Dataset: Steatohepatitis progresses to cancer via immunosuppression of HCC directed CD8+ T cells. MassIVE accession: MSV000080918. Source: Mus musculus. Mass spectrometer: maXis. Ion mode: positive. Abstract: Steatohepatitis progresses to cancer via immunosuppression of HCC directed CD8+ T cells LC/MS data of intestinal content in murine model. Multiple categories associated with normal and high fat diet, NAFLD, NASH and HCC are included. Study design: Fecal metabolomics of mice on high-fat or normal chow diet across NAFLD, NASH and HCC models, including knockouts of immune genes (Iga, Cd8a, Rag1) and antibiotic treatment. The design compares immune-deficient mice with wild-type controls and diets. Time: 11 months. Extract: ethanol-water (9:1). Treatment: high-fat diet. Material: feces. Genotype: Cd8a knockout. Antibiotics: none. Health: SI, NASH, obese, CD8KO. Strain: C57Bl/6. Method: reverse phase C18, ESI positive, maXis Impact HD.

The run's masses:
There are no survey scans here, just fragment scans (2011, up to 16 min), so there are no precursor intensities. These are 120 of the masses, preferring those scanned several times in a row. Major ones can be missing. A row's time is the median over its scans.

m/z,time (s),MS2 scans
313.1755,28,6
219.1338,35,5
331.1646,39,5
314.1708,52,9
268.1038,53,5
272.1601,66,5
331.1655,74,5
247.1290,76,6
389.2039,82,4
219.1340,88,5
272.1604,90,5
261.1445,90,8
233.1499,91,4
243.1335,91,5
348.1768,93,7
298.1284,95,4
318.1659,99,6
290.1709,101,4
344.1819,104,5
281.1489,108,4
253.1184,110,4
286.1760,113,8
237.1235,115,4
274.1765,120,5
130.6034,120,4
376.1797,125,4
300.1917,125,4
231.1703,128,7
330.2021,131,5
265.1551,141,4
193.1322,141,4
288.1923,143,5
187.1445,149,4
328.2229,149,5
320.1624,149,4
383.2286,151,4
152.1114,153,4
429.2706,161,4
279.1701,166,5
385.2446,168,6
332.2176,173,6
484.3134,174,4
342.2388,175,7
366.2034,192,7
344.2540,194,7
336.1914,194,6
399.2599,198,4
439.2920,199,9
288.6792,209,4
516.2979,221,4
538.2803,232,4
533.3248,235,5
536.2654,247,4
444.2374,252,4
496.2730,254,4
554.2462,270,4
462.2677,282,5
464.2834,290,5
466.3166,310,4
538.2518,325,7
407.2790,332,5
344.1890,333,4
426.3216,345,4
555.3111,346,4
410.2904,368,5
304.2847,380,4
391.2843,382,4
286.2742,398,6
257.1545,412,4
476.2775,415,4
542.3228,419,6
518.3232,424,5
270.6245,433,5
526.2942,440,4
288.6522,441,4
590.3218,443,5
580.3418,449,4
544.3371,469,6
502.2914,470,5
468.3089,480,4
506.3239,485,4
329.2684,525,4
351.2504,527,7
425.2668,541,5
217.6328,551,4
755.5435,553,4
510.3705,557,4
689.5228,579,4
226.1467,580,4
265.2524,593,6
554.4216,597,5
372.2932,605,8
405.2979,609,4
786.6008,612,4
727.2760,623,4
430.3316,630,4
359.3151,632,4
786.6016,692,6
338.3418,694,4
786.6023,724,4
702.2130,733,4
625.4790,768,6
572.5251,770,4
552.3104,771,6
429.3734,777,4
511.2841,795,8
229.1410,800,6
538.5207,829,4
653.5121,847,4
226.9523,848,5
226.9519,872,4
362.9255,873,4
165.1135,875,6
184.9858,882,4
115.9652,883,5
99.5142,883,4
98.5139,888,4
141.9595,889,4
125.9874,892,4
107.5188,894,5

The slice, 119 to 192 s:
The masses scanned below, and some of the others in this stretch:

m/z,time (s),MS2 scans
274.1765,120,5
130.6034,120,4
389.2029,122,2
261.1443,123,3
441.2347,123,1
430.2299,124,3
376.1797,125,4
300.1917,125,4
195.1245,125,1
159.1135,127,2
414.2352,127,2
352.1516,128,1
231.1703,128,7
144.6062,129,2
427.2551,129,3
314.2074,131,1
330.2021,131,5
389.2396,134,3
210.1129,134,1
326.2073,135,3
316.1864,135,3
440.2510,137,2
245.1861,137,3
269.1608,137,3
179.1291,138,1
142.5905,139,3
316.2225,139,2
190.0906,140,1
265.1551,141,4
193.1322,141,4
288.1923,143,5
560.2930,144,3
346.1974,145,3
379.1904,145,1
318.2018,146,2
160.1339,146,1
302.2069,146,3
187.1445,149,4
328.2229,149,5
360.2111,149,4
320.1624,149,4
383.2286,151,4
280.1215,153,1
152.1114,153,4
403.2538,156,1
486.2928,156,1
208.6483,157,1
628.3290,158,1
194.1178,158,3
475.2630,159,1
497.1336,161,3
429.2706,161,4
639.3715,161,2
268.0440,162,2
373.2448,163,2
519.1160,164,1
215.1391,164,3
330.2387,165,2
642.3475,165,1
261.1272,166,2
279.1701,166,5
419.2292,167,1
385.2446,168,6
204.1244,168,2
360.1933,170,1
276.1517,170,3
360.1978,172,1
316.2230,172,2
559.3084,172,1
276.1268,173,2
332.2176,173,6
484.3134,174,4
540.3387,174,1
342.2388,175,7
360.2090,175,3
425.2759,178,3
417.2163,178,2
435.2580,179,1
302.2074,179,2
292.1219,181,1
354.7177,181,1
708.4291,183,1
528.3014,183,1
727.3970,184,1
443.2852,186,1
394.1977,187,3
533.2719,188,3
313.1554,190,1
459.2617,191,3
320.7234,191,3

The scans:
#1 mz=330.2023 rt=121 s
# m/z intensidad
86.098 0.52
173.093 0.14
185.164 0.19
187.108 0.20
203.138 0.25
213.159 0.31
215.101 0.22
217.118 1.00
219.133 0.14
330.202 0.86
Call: The ion is C15H28N3O5+. This scan alone may not settle the call.

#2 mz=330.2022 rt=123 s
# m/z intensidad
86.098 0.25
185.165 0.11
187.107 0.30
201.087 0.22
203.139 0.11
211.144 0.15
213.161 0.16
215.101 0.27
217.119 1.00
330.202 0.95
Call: Likely formula C15H27N3O5 ([M+H]+, ion C15H28N3O5+). This scan alone may not settle the call. (p = 0.90).
Structure candidates for C15H27N3O5 [M+H]+, most likely first:
Thr-Ile-Pro, CCC(C)C(NC(=O)C(N)C(C)O)C(=O)N1CCCC1C(=O)O: 7%
Thr-Leu-Pro, CC(C)CC(NC(=O)C(N)C(C)O)C(=O)N1CCCC1C(=O)O: 5%
Ile-Thr-Pro, CCC(C)C(N)C(=O)NC(C(=O)N1CCCC1C(=O)O)C(C)O: 4%
Leu-Thr-Pro, CC(C)CC(N)C(=O)NC(C(=O)N1CCCC1C(=O)O)C(C)O: 3%
none of these: 81%
Assigned peaks:
185.165 C10H21N2O+ (loss of C5H7NO4)
211.144 C11H19N2O2+ (loss of C4H9NO3)
213.161 C11H21N2O2+ (loss of C4H7NO3)
217.119 C9H17N2O4+ (loss of C6H11NO)
330.202 precursor

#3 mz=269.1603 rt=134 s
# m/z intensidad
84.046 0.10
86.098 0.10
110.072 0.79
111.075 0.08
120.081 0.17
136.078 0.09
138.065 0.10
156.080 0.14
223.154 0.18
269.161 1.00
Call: Likely formula C12H20N4O3 ([M+H]+, ion C12H21N4O3+). (p = 0.91).
Structure candidates for C12H20N4O3 [M+H]+, most likely first:
Histidinyl-Leucine, CC(C)CC(NC(=O)C(N)Cc1c[nH]cn1)C(=O)O: 21%
Histidinyl-Isoleucine, CCC(C)C(NC(=O)C(N)Cc1c[nH]cn1)C(=O)O: 5%
none of these: 74%
Assigned peaks:
110.072 C5H8N3+ (loss of C7H13NO3)
120.081 C8H10N+ (loss of C4H11N3O3)
269.161 precursor

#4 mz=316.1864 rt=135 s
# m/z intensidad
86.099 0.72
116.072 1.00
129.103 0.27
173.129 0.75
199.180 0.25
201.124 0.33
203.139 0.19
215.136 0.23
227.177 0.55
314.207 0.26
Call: Likely formula C14H25N3O5 ([M+H]+, ion C14H26N3O5+). (p = 0.93).
Assigned peaks:
116.072 C5H10NO2+
129.103 C6H13N2O+ (loss of C8H13NO4)
173.129 C8H17N2O2+ (loss of C6H9NO3)
199.180 C11H23N2O+ (loss of C3H3NO4)
201.124 C9H17N2O3+ (loss of C5H9NO2)
227.177 C12H23N2O2+ (loss of C2H3NO3)

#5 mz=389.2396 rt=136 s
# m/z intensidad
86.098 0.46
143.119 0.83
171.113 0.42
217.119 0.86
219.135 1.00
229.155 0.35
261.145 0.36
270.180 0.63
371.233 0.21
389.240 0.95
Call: Likely formula C17H32N4O6 ([M+H]+, ion C17H33N4O6+). (p = 0.95).
Structure candidates for C17H32N4O6 [M+H]+, most likely first:
CC(C)CC(NC(=O)CN)C(=O)NC(C(=O)NC(C(=O)O)C(C)O)C(C)C (in silico): 6%
CC(N)C(=O)NC(C(=O)NC(C(=O)NC(C(=O)O)C(C)O)C(C)C)C(C)C: 4%
none of these: 90%
Assigned peaks:
143.119 C7H15N2O+
171.113 C8H15N2O2+
217.119 C9H17N2O4+ (loss of C8H16N2O2)
219.135 C9H19N2O4+ (loss of C8H14N2O2)
229.155 C11H21N2O3+ (loss of C6H12N2O3)
261.145 C11H21N2O5+ (loss of C6H12N2O)
389.240 precursor

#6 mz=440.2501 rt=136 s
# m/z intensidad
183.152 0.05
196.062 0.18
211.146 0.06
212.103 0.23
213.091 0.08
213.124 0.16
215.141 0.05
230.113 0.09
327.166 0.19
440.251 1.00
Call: Likely formula C20H33N5O6 ([M+H]+, ion C20H34N5O6+). (p = 0.94).
Structure candidates for C20H33N5O6 [M+H]+, most likely first:
CCC(C)C(N)C(=O)N1CCCC1C(=O)NC(CC(N)=O)C(=O)N1CCCC1C(=O)O (in silico): 7%
CC(C)CC(N)C(=O)N1CCCC1C(=O)NC(CC(N)=O)C(=O)N1CCCC1C(=O)O (in silico): 5%
none of these: 88%
Assigned peaks:
211.146 C11H19N2O2+
212.103 C9H14N3O3+
213.091 C14H13O2+
213.124 C10H17N2O3+
215.141 C10H19N2O3+
230.113 C9H16N3O4+
327.166 C14H23N4O5+ (loss of C6H11NO)
440.251 precursor

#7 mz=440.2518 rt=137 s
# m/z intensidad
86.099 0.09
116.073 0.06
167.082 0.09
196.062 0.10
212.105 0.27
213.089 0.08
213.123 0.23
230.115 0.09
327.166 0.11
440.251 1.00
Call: Likely formula C20H33N5O6 ([M+H]+, ion C20H34N5O6+). (p = 0.94).
Structure candidates for C20H33N5O6 [M+H]+, most likely first:
CCC(C)C(N)C(=O)N1CCCC1C(=O)NC(CC(N)=O)C(=O)N1CCCC1C(=O)O (in silico): 7%
CC(C)CC(N)C(=O)N1CCCC1C(=O)NC(CC(N)=O)C(=O)N1CCCC1C(=O)O (in silico): 5%
none of these: 88%
Assigned peaks:
167.082 C8H11N2O2+
213.123 C8H15N5O2+•
230.115 C9H16N3O4+
327.166 C14H23N4O5+ (loss of C6H11NO)
440.251 precursor

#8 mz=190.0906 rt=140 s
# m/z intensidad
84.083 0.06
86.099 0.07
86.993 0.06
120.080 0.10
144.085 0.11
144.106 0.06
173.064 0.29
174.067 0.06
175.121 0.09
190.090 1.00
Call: Best ion formula, uncertain: C8H16NO2S+. The call may need more than this one scan.

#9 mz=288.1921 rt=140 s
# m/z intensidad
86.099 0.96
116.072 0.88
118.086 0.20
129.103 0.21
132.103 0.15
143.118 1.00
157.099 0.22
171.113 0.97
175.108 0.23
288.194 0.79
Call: Likely formula C13H25N3O4 ([M+H]+, ion C13H26N3O4+). (p = 0.98).
Structure candidates for C13H25N3O4 [M+H]+, most likely first:
Gly-Ile-Val, CCC(C)C(NC(=O)CN)C(=O)NC(C(=O)O)C(C)C: 17%
Gly-Leu-Val, CC(C)CC(NC(=O)CN)C(=O)NC(C(=O)O)C(C)C: 9%
Gly-Val-Ile, CCC(C)C(NC(=O)C(NC(=O)CN)C(C)C)C(=O)O: 3%
none of these: 71%
Assigned peaks:
118.086 C5H12NO2+ (loss of C8H14N2O2)
129.103 C6H13N2O+ (loss of C7H13NO3)
132.103 C6H14NO2+ (loss of C7H12N2O2)
143.118 C7H15N2O+ (loss of C6H11NO3)
171.113 C8H15N2O2+ (loss of C5H11NO2)
175.108 C7H15N2O3+ (loss of C6H11NO)
288.194 precursor

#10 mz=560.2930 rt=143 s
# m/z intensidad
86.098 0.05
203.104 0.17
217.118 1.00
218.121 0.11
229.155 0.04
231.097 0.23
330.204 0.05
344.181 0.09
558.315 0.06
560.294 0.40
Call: Likely formula C24H41N5O10 ([M+H]+, ion C24H42N5O10+). (p = 0.97). Likely class: Polypeptides.
Structure candidates for C24H41N5O10 [M+H]+, most likely first:
CCC(C)C(NC(=O)C(CCC(=O)O)NC(=O)C(N)C(C)O)C(=O)N1CCCC1C(=O)NC(C(=O)O)C(C)O (in silico): 12%
CC(C)CC(NC(=O)C(CCC(=O)O)NC(=O)C(N)C(C)O)C(=O)N1CCCC1C(=O)NC(C(=O)O)C(C)O (in silico): 7%
none of these: 81%
Assigned peaks:
203.104 C8H15N2O4+
217.118 C9H17N2O4+
229.155 C11H21N2O3+
231.097 C7H13N5O4+•
330.204 C15H28N3O5+
560.294 precursor

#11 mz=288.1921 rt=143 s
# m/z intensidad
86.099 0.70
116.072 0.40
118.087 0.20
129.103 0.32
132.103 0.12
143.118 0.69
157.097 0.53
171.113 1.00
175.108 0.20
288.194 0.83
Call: Likely formula C13H25N3O4 ([M+H]+, ion C13H26N3O4+). (p = 0.98).
Structure candidates for C13H25N3O4 [M+H]+, most likely first:
Gly-Ile-Val, CCC(C)C(NC(=O)CN)C(=O)NC(C(=O)O)C(C)C: 17%
Gly-Leu-Val, CC(C)CC(NC(=O)CN)C(=O)NC(C(=O)O)C(C)C: 9%
Gly-Val-Ile, CCC(C)C(NC(=O)C(NC(=O)CN)C(C)C)C(=O)O: 3%
none of these: 71%
Assigned peaks:
116.072 C5H10NO2+ (loss of C8H16N2O2)
118.087 C5H12NO2+ (loss of C8H14N2O2)
129.103 C6H13N2O+ (loss of C7H13NO3)
132.103 C6H14NO2+ (loss of C7H12N2O2)
143.118 C7H15N2O+ (loss of C6H11NO3)
157.097 C7H13N2O2+ (loss of C6H13NO2)
171.113 C8H15N2O2+ (loss of C5H11NO2)
175.108 C7H15N2O3+ (loss of C6H11NO)
288.194 precursor

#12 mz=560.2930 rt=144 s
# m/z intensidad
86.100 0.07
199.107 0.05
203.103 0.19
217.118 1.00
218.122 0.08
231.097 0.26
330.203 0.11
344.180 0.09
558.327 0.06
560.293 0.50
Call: Likely formula C24H41N5O10 ([M+H]+, ion C24H42N5O10+). (p = 0.97).
Structure candidates for C24H41N5O10 [M+H]+, most likely first:
CCC(C)C(NC(=O)C(CCC(=O)O)NC(=O)C(N)C(C)O)C(=O)N1CCCC1C(=O)NC(C(=O)O)C(C)O (in silico): 12%
CC(C)CC(NC(=O)C(CCC(=O)O)NC(=O)C(N)C(C)O)C(=O)N1CCCC1C(=O)NC(C(=O)O)C(C)O (in silico): 7%
none of these: 81%
Assigned peaks:
203.103 C8H15N2O4+
217.118 C9H17N2O4+
231.097 C7H13N5O4+•
330.203 C15H28N3O5+
344.180 C10H26N5O8+
560.293 precursor

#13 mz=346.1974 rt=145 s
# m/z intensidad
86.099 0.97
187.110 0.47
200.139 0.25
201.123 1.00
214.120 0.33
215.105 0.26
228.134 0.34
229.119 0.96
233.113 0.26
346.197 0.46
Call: Likely formula C15H27N3O6 ([M+H]+, ion C15H28N3O6+). (p = 0.98).
Assigned peaks:
201.123 C9H17N2O3+ (loss of C6H11NO3)
214.120 C9H16N3O3+ (loss of C6H12O3)
228.134 C10H18N3O3+ (loss of C5H10O3)
229.119 C10H17N2O4+ (loss of C5H11NO2)
233.113 C9H17N2O5+ (loss of C6H11NO)
346.197 precursor

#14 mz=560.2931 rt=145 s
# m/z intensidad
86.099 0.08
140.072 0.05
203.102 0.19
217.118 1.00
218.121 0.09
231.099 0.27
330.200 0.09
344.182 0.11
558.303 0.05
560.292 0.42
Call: Likely formula C24H41N5O10 ([M+H]+, ion C24H42N5O10+). (p = 0.96).
Structure candidates for C24H41N5O10 [M+H]+, most likely first:
CCC(C)C(NC(=O)C(CCC(=O)O)NC(=O)C(N)C(C)O)C(=O)N1CCCC1C(=O)NC(C(=O)O)C(C)O (in silico): 12%
CC(C)CC(NC(=O)C(CCC(=O)O)NC(=O)C(N)C(C)O)C(=O)N1CCCC1C(=O)NC(C(=O)O)C(C)O (in silico): 7%
none of these: 81%
Assigned peaks:
140.072 C7H10NO2+
217.118 C9H17N2O4+
231.099 C9H15N2O5+
330.200 C10H28N5O7+
344.182 C15H26N3O6+
560.292 precursor

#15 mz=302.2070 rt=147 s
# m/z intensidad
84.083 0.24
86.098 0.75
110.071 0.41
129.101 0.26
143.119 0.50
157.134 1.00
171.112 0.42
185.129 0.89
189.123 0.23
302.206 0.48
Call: Likely formula C14H27N3O4 ([M+H]+, ion C14H28N3O4+). (p = 0.93).
Structure candidates for C14H27N3O4 [M+H]+, most likely first:
Ala-Leu-Val, CC(C)CC(NC(=O)C(C)N)C(=O)NC(C(=O)O)C(C)C: 17%
Ala-Ile-Val, CCC(C)C(NC(=O)C(C)N)C(=O)NC(C(=O)O)C(C)C: 9%
Ala-Val-Leu, CC(C)CC(NC(=O)C(NC(=O)C(C)N)C(C)C)C(=O)O: 3%
none of these: 71%
Assigned peaks:
110.071 C5H8N3+ (loss of C9H20O4)
143.119 C7H15N2O+ (loss of C7H13NO3)
157.134 C8H17N2O+ (loss of C6H11NO3)
185.129 C9H17N2O2+ (loss of C5H11NO2)
189.123 C8H17N2O3+ (loss of C6H11NO)
302.206 precursor

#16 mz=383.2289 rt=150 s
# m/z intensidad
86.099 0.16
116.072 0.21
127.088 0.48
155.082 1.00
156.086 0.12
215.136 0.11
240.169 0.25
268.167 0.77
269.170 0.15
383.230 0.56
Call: Likely formula C18H30N4O5 ([M+H]+, ion C18H31N4O5+). (p = 0.97).
Structure candidates for C18H30N4O5 [M+H]+, most likely first:
CCC(C)C(NC(=O)C1CCCN1C(=O)CN)C(=O)N1CCCC1C(=O)O: 16%
CC(C)CC(NC(=O)C1CCCN1C(=O)CN)C(=O)N1CCCC1C(=O)O (in silico): 4%
none of these: 80%
Assigned peaks:
116.072 C5H10NO2+
127.088 C6H11N2O+
155.082 C7H11N2O2+
268.167 C13H22N3O3+ (loss of C5H9NO2)
383.230 precursor

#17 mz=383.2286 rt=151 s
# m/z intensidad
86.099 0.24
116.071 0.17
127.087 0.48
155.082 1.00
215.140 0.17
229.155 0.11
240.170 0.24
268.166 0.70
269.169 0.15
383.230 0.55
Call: Likely formula C18H30N4O5 ([M+H]+, ion C18H31N4O5+). (p = 0.96). Likely class: Polypeptides.
Structure candidates for C18H30N4O5 [M+H]+, most likely first:
CCC(C)C(NC(=O)C1CCCN1C(=O)CN)C(=O)N1CCCC1C(=O)O: 16%
CC(C)CC(NC(=O)C1CCCN1C(=O)CN)C(=O)N1CCCC1C(=O)O (in silico): 4%
none of these: 80%
Assigned peaks:
116.071 C5H10NO2+
127.087 C6H11N2O+
155.082 C7H11N2O2+
215.140 C10H19N2O3+ (loss of C8H12N2O2)
229.155 C11H21N2O3+ (loss of C7H10N2O2)
268.166 C13H22N3O3+ (loss of C5H9NO2)
383.230 precursor

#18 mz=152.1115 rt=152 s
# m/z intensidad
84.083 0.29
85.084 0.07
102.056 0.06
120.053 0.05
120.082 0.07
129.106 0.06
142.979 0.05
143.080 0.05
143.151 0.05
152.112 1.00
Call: Formula: undetermined. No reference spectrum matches.

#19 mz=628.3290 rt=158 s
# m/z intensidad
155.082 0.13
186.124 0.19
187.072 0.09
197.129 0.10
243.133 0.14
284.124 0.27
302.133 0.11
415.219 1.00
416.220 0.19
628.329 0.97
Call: Likely formula C27H45N7O10 ([M+H]+, ion C27H46N7O10+). (p = 0.96).
Structure candidates for C27H45N7O10 [M+H]+, most likely first:
CCC(C)C(NC(=O)C(CCC(=O)O)NC(=O)CNC(=O)C1CCCN1C(=O)C(NC(=O)C(N)CC(N)=O)C(C)C)C(=O)O (in silico): 8%
CC(C)CC(NC(=O)C(CCC(=O)O)NC(=O)CNC(=O)C1CCCN1C(=O)C(NC(=O)C(N)CC(N)=O)C(C)C)C(=O)O (in silico): 3%
none of these: 89%
Assigned peaks:
155.082 C7H11N2O2+
186.124 C8H16N3O2+
197.129 C10H17N2O2+
243.133 C9H17N5O3+•
302.133 C7H20N5O8+

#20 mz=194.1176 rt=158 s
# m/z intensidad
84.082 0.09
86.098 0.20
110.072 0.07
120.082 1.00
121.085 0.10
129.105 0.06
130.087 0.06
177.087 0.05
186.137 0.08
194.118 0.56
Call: Likely formula C11H15NO2 ([M+H]+, ion C11H16NO2+). (p = 0.97). Likely class: Carboxylic acids and derivatives.
Structure candidates for C11H15NO2 [M+H]+, most likely first:
Ethyl L-phenylalanate, CCOC(=O)C(N)Cc1ccccc1: 39%
none of these: 61%
Assigned peaks:
84.082 C5H10N+ (loss of C6H6O2)
120.082 C8H10N+ (loss of C3H6O2)
130.087 C6H12NO2+ (loss of C5H4)
194.118 precursor

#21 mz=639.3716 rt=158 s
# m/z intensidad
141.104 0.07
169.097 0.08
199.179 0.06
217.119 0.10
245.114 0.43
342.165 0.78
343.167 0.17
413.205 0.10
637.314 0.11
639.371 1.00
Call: Likely formula C30H50N6O9 ([M+H]+, ion C30H51N6O9+). (p = 0.92).
Assigned peaks:
141.104 C7H13N2O+
169.097 C8H13N2O2+
217.119 C9H17N2O4+
245.114 C10H17N2O5+
413.205 C18H29N4O7+
639.371 precursor

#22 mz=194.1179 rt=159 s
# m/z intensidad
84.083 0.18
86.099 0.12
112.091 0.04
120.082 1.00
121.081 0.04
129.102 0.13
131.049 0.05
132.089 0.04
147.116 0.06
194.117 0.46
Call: Likely formula C11H15NO2 ([M+H]+, ion C11H16NO2+). (p = 0.95).
Structure candidates for C11H15NO2 [M+H]+, most likely first:
Ethyl L-phenylalanate, CCOC(=O)C(N)Cc1ccccc1: 32%
none of these: 68%
Assigned peaks:
120.082 C8H10N+ (loss of C3H6O2)
131.049 C9H7O+
194.117 precursor

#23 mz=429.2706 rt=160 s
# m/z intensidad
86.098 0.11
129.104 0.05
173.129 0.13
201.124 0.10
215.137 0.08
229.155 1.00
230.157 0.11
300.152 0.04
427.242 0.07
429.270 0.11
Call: Likely formula C20H36N4O6 ([M+H]+, ion C20H37N4O6+). (p = 0.94).
Structure candidates for C20H36N4O6 [M+H]+, most likely first:
CCC(C)C(NC(=O)C1CCCN1C(=O)C(NC(=O)C(N)C(C)O)C(C)C)C(=O)O (in silico): 7%
CC(C)CC(NC(=O)C1CCCN1C(=O)C(NC(=O)C(N)C(C)O)C(C)C)C(=O)O (in silico): 6%
none of these: 87%
Assigned peaks:
129.104 C6H13N2O+
173.129 C8H17N2O2+
201.124 C9H17N2O3+
229.155 C11H21N2O3+
429.270 precursor

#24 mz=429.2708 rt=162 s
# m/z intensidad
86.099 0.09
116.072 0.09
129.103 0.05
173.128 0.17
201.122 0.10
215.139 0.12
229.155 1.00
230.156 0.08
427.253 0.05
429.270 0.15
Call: The ion is C20H37N4O6+. (p = 0.93).
Assigned peaks:
129.103 C6H13N2O+
173.128 C8H17N2O2+
215.139 C10H19N2O3+
229.155 C11H21N2O3+
429.270 precursor

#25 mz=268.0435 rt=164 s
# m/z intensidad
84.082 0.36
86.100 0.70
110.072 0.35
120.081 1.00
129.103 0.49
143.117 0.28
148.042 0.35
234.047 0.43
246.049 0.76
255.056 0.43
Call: Formula: undetermined. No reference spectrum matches.

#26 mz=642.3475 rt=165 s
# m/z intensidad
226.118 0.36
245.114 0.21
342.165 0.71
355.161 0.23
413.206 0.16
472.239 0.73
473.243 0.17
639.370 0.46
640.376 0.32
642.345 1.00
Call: Formula: undetermined. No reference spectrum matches.

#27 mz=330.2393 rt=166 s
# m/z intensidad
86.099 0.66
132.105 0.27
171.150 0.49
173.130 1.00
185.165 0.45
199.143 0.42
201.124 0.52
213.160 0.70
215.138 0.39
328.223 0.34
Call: Likely formula C16H31N3O4 ([M+H]+, ion C16H32N3O4+). (p = 0.92).
Assigned peaks:
171.150 C9H19N2O+ (loss of C7H13NO3)
173.130 C8H17N2O2+ (loss of C8H15NO2)
185.165 C10H21N2O+ (loss of C6H11NO3)
201.124 C9H17N2O3+ (loss of C7H15NO)
213.160 C11H21N2O2+ (loss of C5H11NO2)

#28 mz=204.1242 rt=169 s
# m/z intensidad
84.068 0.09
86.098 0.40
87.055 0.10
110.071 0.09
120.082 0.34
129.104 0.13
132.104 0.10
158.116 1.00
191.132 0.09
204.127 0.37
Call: Best ion formula, uncertain: C9H18NO4+. This scan alone may not settle the call.

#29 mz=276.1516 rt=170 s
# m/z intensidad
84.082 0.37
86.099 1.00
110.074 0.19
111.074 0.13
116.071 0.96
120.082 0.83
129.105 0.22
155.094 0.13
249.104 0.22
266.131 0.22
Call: Low-mass fragments fit 120.082 C8H10N+. Commonly read as 120.082 (phenylalanine immonium), though other structures fit. Formula: undetermined. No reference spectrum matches.

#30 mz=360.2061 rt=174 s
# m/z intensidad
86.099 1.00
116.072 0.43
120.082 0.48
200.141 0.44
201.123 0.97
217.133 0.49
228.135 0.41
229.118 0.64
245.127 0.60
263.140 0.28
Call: Low-mass fragments fit 116.072 C5H10NO2+. Formula: undetermined. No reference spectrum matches.

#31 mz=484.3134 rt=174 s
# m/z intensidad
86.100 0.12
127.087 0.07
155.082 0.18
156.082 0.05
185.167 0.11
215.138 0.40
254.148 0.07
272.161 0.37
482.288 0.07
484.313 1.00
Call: Likely formula C23H41N5O6 ([M+H]+, ion C23H42N5O6+). (p = 0.95). Likely class: Polypeptides.
Structure candidates for C23H41N5O6 [M+H]+, most likely first:
CC(C)CC(NC(=O)C(N)C(C)C)C(=O)NCC(=O)N1CCCC1C(=O)NC(C(=O)O)C(C)C: 21%
CCC(C)C(NC(=O)C(N)C(C)C)C(=O)NCC(=O)N1CCCC1C(=O)NC(C(=O)O)C(C)C (in silico): 6%
CCC(C)C(N)C(=O)NC(C(=O)NCC(=O)N1CCCC1C(=O)NC(C(=O)O)C(C)C)C(C)C (in silico): 3%
none of these: 70%
Assigned peaks:
127.087 C6H11N2O+
155.082 C7H11N2O2+
156.082 C11H10N+
272.161 C12H22N3O4+
484.313 precursor

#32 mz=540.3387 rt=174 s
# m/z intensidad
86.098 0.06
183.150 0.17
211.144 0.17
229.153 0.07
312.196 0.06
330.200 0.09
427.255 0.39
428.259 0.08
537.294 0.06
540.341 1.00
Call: Best ion formula, uncertain: C26H46N5O7+. (p = 0.58).
Structure candidates for C26H45N5O7 [M+H]+, most likely first:
CCC(C)C(N)C(=O)N1CCCC1C(=O)N1CCCC1C(=O)NC(CC(C)C)C(=O)NC(C(=O)O)C(C)O: 32%
CCC(C)C(N)C(=O)N1CCCC1C(=O)N1CCCC1C(=O)NC(C(=O)NC(C(=O)O)C(C)O)C(C)CC (in silico): 4%
none of these: 64%
Assigned peaks:
183.150 C10H19N2O+
330.200 C10H28N5O7+
427.255 C20H35N4O6+ (loss of C6H11NO)
540.341 precursor

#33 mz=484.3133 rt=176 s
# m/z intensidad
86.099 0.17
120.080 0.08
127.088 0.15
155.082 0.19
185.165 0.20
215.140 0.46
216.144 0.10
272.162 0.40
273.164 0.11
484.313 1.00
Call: Likely formula C23H41N5O6 ([M+H]+, ion C23H42N5O6+). (p = 0.93).
Structure candidates for C23H41N5O6 [M+H]+, most likely first:
CC(C)CC(NC(=O)C(N)C(C)C)C(=O)NCC(=O)N1CCCC1C(=O)NC(C(=O)O)C(C)C: 19%
CCC(C)C(NC(=O)C(N)C(C)C)C(=O)NCC(=O)N1CCCC1C(=O)NC(C(=O)O)C(C)C (in silico): 4%
CCC(C)C(N)C(=O)NC(C(=O)NCC(=O)N1CCCC1C(=O)NC(C(=O)O)C(C)C)C(C)C (in silico): 3%
none of these: 74%
Assigned peaks:
155.082 C7H11N2O2+
185.165 C10H21N2O+
215.140 C10H19N2O3+
272.162 C12H22N3O4+
484.313 precursor

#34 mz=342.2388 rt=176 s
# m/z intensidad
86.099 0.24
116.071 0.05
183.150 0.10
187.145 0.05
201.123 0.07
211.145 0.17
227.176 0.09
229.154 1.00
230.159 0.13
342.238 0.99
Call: diprotin A, CCC(C)C(N)C(=O)N1CCCC1C(=O)NC(C(=O)O)C(C)CC or a close isomer (C17H31N3O4, [M+H]+). (p = 0.90).
Structure candidates for C17H31N3O4 [M+H]+, most likely first:
diprotin A, CCC(C)C(N)C(=O)N1CCCC1C(=O)NC(C(=O)O)C(C)CC: 31%
Leu-Pro-Ile, CCC(C)C(NC(=O)C1CCCN1C(=O)C(N)CC(C)C)C(=O)O: 6%
Ile-Pro-Leu, CCC(C)C(N)C(=O)N1CCCC1C(=O)NC(CC(C)C)C(=O)O: 4%
Leu-Pro-Leu, CC(C)CC(N)C(=O)N1CCCC1C(=O)NC(CC(C)C)C(=O)O: 3%
none of these: 56%
Assigned peaks:
116.071 C5H10NO2+
183.150 C10H19N2O+ (loss of C7H13NO3)
187.145 C9H19N2O2+ (loss of C8H13NO2)
211.145 C11H19N2O2+ (loss of C6H13NO2)
227.176 C12H23N2O2+ (loss of C5H9NO2)
229.154 C11H21N2O3+ (loss of C6H11NO)
342.238 precursor

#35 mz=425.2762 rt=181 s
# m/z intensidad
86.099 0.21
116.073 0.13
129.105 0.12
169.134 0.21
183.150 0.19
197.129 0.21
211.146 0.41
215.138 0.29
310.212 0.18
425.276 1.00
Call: Likely formula C21H36N4O5 ([M+H]+, ion C21H37N4O5+). (p = 0.94).
Structure candidates for C21H36N4O5 [M+H]+, most likely first:
CC(C)CC(N)C(=O)N1CCCC1C(=O)NC(C(=O)N1CCCC1C(=O)O)C(C)C (in silico): 14%
CCC(C)C(N)C(=O)N1CCCC1C(=O)NC(C(=O)N1CCCC1C(=O)O)C(C)C (in silico): 4%
none of these: 82%
Assigned peaks:
169.134 C9H17N2O+
183.150 C10H19N2O+
197.129 C10H17N2O2+
211.146 C11H19N2O2+
425.276 precursor

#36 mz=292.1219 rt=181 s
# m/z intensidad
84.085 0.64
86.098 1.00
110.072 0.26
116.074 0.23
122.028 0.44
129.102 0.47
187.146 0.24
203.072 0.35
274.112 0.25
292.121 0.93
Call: Best ion formula, uncertain: C12H22NO5S+. This scan alone may not settle the call. Much of the strong signal is not assigned to this ion.

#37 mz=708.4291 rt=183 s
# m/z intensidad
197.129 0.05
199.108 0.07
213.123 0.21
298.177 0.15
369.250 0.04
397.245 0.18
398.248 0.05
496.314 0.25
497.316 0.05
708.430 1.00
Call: [M+H]+ of C34H57N7O9; probably CC(C)C(NC(=O)C(NC(=O)C1CCCN1C(=O)C(N)C(C)O)C(C)C)C(=O)NC(C(=O)N1CCCC1C(=O)N1CCCC1C(=O)O)C(C)C or a near isomer. (p = 0.79).
Assigned peaks:
197.129 C10H17N2O2+
199.108 C9H15N2O3+
213.123 C10H17N2O3+
298.177 C14H24N3O4+
708.430 precursor

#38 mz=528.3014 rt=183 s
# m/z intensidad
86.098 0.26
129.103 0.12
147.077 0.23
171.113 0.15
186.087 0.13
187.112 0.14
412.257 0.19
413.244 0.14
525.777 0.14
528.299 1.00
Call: Low-mass fragments fit 129.103 C6H13N2O+, 86.098 C5H12N+. Commonly read as 86.098 (leucine or isoleucine immonium), though other structures fit. Formula: undetermined. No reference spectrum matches.

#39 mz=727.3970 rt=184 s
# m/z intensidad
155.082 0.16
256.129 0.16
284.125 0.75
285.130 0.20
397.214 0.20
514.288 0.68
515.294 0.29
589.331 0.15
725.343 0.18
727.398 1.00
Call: Low-mass fragments fit 155.082 C7H11N2O2+. Formula: undetermined. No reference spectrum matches.

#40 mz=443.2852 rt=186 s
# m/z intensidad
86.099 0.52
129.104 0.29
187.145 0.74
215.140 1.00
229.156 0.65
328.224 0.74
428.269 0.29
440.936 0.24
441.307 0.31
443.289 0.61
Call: Best ion formula, uncertain: C21H39N4O6+. (p = 0.58).
Assigned peaks:
187.145 C9H19N2O2+
215.140 C10H19N2O3+
229.156 C11H21N2O3+
328.224 C16H30N3O4+ (loss of C5H9NO2)
443.289 precursor

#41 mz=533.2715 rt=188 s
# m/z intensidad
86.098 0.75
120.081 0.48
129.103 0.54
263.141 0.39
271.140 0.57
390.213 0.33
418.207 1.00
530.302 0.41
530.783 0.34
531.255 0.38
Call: Low-mass fragments fit 129.103 C6H13N2O+, 120.081 C8H10N+. Commonly read as 120.081 (phenylalanine immonium), though other structures fit. Formula: undetermined. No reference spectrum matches.

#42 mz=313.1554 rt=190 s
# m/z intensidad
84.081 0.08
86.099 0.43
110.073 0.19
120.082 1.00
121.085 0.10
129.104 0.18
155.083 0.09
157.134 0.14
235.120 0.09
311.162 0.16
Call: Likely formula C18H20N2O3 ([M+H]+, ion C18H21N2O3+). (p = 0.97).
Structure candidates for C18H20N2O3 [M+H]+, most likely first:
Phe-Phe, NC(Cc1ccccc1)C(=O)NC(Cc1ccccc1)C(=O)O: 36%
none of these: 64%
Assigned peaks:
84.081 C5H10N+
120.082 C8H10N+ (loss of C10H11NO3)

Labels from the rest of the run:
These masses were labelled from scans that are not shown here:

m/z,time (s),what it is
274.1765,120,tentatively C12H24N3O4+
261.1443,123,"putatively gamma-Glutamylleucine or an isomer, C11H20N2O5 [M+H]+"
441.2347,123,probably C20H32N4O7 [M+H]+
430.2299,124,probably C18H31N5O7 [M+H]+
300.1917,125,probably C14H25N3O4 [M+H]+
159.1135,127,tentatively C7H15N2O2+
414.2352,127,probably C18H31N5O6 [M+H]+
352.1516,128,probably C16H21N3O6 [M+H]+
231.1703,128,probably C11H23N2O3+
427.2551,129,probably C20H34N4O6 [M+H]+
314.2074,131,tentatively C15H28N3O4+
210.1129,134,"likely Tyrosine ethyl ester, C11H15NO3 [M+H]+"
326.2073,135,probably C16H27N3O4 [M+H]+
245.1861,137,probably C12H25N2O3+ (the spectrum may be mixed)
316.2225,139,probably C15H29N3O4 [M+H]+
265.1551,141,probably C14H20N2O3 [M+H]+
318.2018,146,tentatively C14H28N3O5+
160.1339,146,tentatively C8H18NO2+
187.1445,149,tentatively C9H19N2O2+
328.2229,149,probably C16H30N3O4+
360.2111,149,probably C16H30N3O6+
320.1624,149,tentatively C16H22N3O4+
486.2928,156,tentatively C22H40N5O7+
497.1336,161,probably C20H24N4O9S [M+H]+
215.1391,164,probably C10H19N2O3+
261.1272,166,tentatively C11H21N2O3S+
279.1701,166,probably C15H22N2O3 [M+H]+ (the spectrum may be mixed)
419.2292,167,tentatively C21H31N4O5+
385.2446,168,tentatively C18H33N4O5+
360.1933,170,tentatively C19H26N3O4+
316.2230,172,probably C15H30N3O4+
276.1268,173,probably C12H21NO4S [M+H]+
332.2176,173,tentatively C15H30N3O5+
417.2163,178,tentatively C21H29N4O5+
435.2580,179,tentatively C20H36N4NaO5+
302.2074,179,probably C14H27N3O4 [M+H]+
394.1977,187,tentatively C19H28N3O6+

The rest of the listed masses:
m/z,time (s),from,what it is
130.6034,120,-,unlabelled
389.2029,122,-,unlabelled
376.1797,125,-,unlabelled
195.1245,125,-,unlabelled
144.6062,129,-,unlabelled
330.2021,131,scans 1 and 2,probably C15H27N3O5 [M+H]+
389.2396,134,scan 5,probably C17H32N4O6 [M+H]+
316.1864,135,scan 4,probably C14H25N3O5 [M+H]+
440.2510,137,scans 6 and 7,probably C20H33N5O6 [M+H]+
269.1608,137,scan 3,probably C12H20N4O3 [M+H]+
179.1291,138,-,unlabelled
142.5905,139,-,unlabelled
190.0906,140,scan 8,tentatively C8H16NO2S+
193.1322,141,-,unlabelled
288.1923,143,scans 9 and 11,probably C13H25N3O4 [M+H]+
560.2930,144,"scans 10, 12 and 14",probably C24H41N5O10 [M+H]+
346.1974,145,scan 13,probably C15H27N3O6 [M+H]+
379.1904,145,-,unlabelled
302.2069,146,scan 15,probably C14H27N3O4 [M+H]+
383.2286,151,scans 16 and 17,probably C18H30N4O5 [M+H]+
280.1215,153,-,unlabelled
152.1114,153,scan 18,unlabelled
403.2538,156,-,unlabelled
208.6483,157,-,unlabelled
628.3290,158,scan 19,probably C27H45N7O10 [M+H]+
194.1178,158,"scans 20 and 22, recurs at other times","probably C11H15NO2 [M+H]+ (perhaps background, or a peak's tail)"
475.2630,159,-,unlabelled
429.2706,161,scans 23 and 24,probably C20H36N4O6 [M+H]+
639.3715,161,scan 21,probably C30H50N6O9 [M+H]+
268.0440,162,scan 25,unlabelled
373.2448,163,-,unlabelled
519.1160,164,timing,probably [M+Na]+ of the molecule that gives 497.1336 (C20H24N4O9S)
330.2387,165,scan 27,probably C16H31N3O4 [M+H]+
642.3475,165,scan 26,unlabelled
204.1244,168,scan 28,tentatively C9H18NO4+
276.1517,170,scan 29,unlabelled
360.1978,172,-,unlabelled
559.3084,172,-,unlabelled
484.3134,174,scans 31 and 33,probably C23H41N5O6 [M+H]+
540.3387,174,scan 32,tentatively C26H46N5O7+
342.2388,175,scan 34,"diprotin A or an isomer, C17H31N3O4 [M+H]+"
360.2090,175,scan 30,unlabelled
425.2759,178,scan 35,probably C21H36N4O5 [M+H]+
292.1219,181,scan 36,tentatively C12H22NO5S+ (the spectrum may be mixed)
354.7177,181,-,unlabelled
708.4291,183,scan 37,"likely CC(C)C(NC(=O)C(NC(=O)C1CCCN1C(=O)C(N)C(C)O)C(C)C)C(=O)NC(C(=O)N1CCCC1C(=O)N1CCCC1C(=O)O)C(C)C or an isomer, C34H57N7O9 [M+H]+"
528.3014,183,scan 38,unlabelled
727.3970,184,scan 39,unlabelled
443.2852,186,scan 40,tentatively C21H39N4O6+
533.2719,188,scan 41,unlabelled
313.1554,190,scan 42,probably C18H20N2O3 [M+H]+
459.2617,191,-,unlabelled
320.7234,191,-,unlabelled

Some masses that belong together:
- At 161 s, 2 masses probably come from one molecule, C20H24N4O9S: 497.1336 [M+H]+ and 519.1160 [M+Na]+.